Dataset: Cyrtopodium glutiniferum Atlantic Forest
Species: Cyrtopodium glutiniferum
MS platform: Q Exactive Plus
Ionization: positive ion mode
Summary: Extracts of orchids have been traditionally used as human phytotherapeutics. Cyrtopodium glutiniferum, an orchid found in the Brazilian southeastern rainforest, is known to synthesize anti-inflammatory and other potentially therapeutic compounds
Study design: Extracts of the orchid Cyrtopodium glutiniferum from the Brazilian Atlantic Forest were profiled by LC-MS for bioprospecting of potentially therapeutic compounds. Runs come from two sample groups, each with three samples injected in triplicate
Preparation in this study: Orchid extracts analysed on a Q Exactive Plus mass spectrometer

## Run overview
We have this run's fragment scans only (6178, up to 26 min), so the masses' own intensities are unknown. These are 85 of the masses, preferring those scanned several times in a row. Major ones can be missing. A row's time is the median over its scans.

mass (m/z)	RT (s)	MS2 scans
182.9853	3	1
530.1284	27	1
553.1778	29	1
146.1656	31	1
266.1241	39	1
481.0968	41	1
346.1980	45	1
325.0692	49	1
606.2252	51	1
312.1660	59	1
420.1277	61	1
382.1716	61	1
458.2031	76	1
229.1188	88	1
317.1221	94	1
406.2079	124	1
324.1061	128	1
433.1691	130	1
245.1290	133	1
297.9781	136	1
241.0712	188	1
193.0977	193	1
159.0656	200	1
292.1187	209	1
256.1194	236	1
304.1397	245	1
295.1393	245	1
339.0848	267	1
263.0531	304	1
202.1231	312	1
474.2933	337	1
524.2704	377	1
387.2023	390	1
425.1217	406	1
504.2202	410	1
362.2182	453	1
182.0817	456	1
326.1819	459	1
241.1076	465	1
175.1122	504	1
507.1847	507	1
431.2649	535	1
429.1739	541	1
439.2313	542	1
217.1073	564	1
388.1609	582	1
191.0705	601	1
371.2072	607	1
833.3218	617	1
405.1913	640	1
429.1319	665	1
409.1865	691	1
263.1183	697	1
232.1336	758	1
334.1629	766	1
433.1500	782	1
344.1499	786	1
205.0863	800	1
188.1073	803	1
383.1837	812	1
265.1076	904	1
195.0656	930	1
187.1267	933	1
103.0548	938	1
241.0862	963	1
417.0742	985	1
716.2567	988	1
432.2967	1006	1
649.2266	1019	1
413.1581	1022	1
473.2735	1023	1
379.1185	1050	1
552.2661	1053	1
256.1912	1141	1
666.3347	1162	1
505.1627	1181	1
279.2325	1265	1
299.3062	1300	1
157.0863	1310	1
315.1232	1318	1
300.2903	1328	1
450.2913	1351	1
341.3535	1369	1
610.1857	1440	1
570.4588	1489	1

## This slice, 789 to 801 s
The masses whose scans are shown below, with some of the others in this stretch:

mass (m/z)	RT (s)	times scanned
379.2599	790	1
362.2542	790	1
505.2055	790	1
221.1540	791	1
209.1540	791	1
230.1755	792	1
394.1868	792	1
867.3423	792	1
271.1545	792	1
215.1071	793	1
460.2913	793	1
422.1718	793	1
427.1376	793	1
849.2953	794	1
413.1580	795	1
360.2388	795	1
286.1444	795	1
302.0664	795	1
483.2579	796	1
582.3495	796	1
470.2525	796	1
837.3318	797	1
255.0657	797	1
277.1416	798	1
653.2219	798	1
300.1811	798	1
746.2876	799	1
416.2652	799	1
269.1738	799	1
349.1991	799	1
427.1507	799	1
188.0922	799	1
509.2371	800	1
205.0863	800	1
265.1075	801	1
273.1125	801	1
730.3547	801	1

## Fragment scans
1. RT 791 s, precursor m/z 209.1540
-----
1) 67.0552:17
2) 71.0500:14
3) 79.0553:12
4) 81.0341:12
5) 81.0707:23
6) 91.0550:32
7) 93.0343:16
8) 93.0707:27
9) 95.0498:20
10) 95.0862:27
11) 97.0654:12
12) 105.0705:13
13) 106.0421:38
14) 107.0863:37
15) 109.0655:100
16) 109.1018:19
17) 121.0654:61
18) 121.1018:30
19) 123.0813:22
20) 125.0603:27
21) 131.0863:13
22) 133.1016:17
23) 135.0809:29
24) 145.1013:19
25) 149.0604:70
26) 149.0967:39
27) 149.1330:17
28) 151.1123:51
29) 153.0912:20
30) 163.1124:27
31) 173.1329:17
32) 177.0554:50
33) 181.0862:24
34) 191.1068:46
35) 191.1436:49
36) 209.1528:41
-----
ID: Mass differences fit H2O to 191.1436, 2 H2O to 173.1329, C2H6O to 163.1124, C4H8 to 153.0912. Ion C13H21O2+, likely [M+H]+ of C13H20O2; structure open. (p = 0.73)

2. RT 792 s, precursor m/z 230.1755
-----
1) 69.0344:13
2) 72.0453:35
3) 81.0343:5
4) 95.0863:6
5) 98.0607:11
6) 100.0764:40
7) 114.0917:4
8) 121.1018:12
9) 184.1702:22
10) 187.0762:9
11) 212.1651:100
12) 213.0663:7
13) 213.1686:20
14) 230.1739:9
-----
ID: Ion C12H24NO3+, likely [M+H]+ of C12H23NO3; structure open. (p = 0.99).
Structure candidates for C12H23NO3 [M+H]+, most likely first: 10-(dimethylamino)-10-oxodecanoic acid, CN(C)C(=O)CCCCCCCCC(=O)O (in silico): 0.21 | other: 0.79

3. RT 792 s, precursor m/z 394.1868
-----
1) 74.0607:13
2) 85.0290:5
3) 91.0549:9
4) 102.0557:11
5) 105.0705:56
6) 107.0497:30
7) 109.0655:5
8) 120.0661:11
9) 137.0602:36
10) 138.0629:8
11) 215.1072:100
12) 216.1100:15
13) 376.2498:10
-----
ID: Ion C20H28NO7+, likely [M+NH4]+ of C20H24O7; structure open. (p = 0.99). Class: Stilbenes.
Structure candidates for C20H24O7 [M+NH4]+, most likely first: OCC1OC(Oc2cc(O)cc(CCc3ccccc3)c2)C(O)C(O)C1O (in silico): 0.14 | OCC1OC(Oc2ccc(CCc3ccccc3)c(O)c2)C(O)C(O)C1O: 0.03 | other: 0.83

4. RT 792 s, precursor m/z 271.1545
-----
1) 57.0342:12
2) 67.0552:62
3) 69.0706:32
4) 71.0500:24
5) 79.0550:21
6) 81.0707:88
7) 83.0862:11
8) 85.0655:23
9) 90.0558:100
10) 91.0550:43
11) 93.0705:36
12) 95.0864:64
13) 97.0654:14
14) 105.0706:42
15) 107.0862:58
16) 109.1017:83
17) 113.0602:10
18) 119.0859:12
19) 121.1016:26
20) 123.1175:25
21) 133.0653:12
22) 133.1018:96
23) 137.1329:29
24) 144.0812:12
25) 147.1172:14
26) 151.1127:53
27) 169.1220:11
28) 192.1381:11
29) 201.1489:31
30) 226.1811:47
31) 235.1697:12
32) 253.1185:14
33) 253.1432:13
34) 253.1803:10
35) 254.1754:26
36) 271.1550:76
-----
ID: Mass differences fit C6H10O5 to 109.1017. Ion formula C14H23O5+; adduct and structure open. (p = 0.99)

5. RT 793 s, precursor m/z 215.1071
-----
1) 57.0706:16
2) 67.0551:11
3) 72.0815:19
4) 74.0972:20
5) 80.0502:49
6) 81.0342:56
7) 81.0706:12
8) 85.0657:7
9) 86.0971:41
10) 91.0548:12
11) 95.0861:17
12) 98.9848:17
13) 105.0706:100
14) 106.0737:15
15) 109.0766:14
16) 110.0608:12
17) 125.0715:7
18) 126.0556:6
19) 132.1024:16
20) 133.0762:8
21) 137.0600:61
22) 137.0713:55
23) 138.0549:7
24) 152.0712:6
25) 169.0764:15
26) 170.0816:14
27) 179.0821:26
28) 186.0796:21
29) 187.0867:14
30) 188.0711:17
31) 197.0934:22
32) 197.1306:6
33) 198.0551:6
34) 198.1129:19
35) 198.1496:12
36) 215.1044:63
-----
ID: Mass differences fit C6H6 to 137.0600. Low-mass fragments fit 105.0706 C8H9+, 86.0971 C5H12N+, 81.0342 C5H5O+, 80.0502 C5H6N+, 74.0972 C4H12N+. Commonly read as 86.0971 (leucine or isoleucine immonium), though other structures fit.

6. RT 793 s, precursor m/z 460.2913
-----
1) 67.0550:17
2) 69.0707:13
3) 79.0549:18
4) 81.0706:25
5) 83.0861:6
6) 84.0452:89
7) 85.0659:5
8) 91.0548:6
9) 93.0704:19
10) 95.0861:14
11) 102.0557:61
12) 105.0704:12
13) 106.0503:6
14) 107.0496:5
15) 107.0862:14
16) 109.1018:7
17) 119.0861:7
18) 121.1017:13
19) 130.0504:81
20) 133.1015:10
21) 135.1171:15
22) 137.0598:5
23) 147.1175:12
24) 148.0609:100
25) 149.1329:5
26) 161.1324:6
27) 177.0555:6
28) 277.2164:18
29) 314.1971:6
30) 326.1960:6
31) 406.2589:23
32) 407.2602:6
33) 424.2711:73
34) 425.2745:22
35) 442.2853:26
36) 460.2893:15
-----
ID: Mass differences fit 2 H2O to 424.2711. Assigned product ions: 148.0609 C5H10NO4+, 130.0504 C5H8NO3+, 84.0452 C4H6NO+. Ion C23H42NO8+, likely [M+H]+ of C23H41NO8; structure open. (p = 0.90) Class: Carboxylic acids and derivatives.

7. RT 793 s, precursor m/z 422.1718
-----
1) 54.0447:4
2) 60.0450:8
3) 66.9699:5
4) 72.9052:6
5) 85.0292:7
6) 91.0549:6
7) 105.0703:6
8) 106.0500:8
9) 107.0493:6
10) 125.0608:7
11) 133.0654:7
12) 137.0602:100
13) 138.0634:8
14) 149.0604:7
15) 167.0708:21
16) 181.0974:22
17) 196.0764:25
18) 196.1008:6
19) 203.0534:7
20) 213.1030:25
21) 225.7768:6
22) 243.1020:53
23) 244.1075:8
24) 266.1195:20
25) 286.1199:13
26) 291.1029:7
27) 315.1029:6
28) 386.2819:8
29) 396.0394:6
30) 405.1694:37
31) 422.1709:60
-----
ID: Low-mass fragments fit 125.0608 C7H9O2+, 106.0500 C3H8NO3+, 105.0703 C8H9+, 85.0292 C4H5O2+, 60.0450 C2H6NO+. Formula candidates: C23H24N3O5+ 0.81. The first would be C23H23N3O5 as [M+H]+.

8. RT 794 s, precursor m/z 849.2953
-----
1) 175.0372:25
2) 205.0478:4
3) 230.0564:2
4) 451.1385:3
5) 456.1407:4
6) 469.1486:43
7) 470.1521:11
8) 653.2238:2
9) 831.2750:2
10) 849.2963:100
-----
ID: Ion C42H50NaO17+, likely [M+Na]+ of C42H50O17; structure open. (p = 0.92) Class: Furanoid lignans.

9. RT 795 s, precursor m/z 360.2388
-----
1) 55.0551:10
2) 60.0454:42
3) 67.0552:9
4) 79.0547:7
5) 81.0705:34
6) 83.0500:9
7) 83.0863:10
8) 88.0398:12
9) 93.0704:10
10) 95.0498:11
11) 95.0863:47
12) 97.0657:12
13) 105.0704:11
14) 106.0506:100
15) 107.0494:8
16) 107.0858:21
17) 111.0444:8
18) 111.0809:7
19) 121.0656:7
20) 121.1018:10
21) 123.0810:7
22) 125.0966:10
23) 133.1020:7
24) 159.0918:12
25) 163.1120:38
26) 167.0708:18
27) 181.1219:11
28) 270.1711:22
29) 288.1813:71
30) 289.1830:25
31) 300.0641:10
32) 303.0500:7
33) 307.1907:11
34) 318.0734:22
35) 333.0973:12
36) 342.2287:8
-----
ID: Ion C18H34NO6+, likely [M+H]+ of C18H33NO6; structure open. (p = 0.96)

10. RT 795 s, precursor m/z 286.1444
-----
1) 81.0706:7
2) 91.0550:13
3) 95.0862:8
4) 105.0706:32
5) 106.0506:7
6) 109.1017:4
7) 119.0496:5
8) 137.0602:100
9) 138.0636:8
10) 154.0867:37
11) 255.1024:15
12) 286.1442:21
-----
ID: Peaks explained: 255.1024 C16H15O3+, 154.0867 C8H12NO2+, 137.0602 C8H9O2+, 105.0706 C8H9+, 95.0862 C7H11+, 91.0550 C7H7+. Ion C17H20NO3+, likely [M+H]+ of C17H19NO3; structure open. (p = 0.99). Class: Phenols.
Structure candidates for C17H19NO3 [M+H]+, most likely first: N-[2-(3,4-dihydroxyphenyl)ethyl]-3-phenylpropanamide, O=C(CCc1ccccc1)NCCc1ccc(O)c(O)c1: 0.24 | other: 0.76

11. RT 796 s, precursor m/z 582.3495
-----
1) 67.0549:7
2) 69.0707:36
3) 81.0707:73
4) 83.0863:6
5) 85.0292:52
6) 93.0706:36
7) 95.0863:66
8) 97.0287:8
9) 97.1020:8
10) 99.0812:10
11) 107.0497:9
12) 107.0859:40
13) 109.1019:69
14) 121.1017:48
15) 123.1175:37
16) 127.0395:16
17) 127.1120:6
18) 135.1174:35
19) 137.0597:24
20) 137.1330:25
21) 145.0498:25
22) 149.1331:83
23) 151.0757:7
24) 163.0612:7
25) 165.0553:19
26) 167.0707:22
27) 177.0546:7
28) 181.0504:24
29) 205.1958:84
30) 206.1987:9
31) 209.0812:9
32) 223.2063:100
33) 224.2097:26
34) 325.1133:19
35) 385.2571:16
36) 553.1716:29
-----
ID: Ion C27H52NO12+, likely [M+NH4]+ of C27H48O12; structure open. (p = 0.99)

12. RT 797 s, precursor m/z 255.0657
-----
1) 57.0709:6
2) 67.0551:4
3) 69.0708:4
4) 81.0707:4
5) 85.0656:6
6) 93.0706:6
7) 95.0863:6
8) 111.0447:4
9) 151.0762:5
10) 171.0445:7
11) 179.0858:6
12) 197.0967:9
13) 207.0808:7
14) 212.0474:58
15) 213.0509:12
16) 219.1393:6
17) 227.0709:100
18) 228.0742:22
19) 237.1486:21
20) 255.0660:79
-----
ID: Ion formula C15H11O4+; adduct and structure open. (p = 0.98)

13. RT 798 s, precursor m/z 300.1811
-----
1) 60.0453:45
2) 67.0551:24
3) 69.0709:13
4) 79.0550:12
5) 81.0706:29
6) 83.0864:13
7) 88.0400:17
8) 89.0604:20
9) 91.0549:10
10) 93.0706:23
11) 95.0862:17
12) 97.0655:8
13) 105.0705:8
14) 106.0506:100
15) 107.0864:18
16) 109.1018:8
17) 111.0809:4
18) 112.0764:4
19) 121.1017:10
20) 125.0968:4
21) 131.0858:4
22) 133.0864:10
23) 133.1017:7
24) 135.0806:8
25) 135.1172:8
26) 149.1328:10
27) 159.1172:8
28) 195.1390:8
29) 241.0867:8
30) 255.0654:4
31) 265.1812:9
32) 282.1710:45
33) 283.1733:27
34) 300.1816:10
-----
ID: Assigned ions: 282.1710 C15H24NO4+, 106.0506 C3H8NO3+, 81.0706 C6H9+, 60.0453 C2H6NO+. Ion formula C15H26NO5+; adduct and structure open. (p = 1.00)

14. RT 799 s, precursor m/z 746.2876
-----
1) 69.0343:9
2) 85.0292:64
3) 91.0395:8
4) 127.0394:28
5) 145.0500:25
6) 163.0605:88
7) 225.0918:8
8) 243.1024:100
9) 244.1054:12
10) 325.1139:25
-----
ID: Ion C33H48NO18+, likely [M+NH4]+ of C33H44O18; structure open. (p = 0.99) Class: Stilbenes.

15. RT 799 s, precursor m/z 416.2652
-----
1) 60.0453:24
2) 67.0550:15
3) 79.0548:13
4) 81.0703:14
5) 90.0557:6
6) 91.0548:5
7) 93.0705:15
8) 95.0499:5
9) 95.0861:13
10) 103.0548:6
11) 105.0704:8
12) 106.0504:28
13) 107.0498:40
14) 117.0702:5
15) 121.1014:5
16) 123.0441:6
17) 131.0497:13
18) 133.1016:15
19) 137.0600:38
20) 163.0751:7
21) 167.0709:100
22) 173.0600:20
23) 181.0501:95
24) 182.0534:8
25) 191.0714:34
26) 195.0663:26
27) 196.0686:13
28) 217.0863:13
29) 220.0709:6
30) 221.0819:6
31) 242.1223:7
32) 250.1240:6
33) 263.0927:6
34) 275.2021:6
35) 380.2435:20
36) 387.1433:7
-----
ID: Ion C21H38NO7+, likely [M+H]+ of C21H37NO7; structure open. (p = 0.94)

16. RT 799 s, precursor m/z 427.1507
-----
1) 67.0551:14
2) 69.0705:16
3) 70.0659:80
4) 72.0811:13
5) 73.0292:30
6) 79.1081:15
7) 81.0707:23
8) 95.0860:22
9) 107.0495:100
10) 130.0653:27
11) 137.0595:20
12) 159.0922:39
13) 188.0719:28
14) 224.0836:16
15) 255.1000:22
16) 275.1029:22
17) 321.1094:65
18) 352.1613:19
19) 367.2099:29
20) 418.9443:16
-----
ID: Ion C22H23N2O7+, likely [M+H]+ of C22H22N2O7; structure open. (p = 0.90) Class: Carboxylic acids and derivatives.

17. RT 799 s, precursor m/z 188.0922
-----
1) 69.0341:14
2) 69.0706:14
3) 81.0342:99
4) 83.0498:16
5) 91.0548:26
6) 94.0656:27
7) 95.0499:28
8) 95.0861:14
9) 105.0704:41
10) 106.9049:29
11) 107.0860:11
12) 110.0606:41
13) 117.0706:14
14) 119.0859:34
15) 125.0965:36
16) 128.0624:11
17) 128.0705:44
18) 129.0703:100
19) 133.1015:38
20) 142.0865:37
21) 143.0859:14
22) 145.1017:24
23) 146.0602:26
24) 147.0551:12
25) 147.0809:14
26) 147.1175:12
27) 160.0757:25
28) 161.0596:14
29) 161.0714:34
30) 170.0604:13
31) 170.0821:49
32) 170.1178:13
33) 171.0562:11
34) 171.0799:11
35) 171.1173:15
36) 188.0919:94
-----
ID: Mass differences fit H2O to 170.0821, CH2O2 to 142.0865, C2H4O2 to 128.0705. Assigned product ions: 170.0821 C8H12NO3+, 128.0705 C6H10NO2+, 81.0342 C5H5O+. Ion formula C8H14NO4+; adduct and structure open.

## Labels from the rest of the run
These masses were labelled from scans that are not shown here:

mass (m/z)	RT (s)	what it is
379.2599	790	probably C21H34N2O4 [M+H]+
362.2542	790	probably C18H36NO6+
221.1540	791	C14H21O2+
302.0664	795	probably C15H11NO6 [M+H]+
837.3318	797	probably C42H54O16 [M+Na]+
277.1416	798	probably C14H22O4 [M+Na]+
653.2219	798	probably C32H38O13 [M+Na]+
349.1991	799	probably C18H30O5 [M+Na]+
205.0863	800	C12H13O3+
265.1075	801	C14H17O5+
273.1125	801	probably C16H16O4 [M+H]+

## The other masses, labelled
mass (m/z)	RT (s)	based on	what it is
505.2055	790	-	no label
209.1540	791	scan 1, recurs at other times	probably C13H20O2 [M+H]+ (perhaps background, or a peak's tail)
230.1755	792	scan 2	probably C12H23NO3 [M+H]+
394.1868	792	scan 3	probably C20H24O7 [M+NH4]+
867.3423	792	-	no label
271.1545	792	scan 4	C14H23O5+
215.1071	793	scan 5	no label
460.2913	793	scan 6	probably C23H41NO8 [M+H]+
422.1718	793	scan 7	no label
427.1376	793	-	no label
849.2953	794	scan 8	probably C42H50O17 [M+Na]+
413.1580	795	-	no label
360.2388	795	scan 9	probably C18H33NO6 [M+H]+
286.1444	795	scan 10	probably C17H19NO3 [M+H]+
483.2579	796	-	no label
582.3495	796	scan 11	probably C27H48O12 [M+NH4]+
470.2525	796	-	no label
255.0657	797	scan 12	C15H11O4+
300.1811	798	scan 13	C15H26NO5+
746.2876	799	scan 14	probably C33H44O18 [M+NH4]+
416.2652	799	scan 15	probably C21H37NO7 [M+H]+
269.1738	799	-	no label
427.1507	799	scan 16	probably C22H22N2O7 [M+H]+
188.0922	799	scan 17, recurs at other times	probably C8H14NO4+ (perhaps background, or a peak's tail)
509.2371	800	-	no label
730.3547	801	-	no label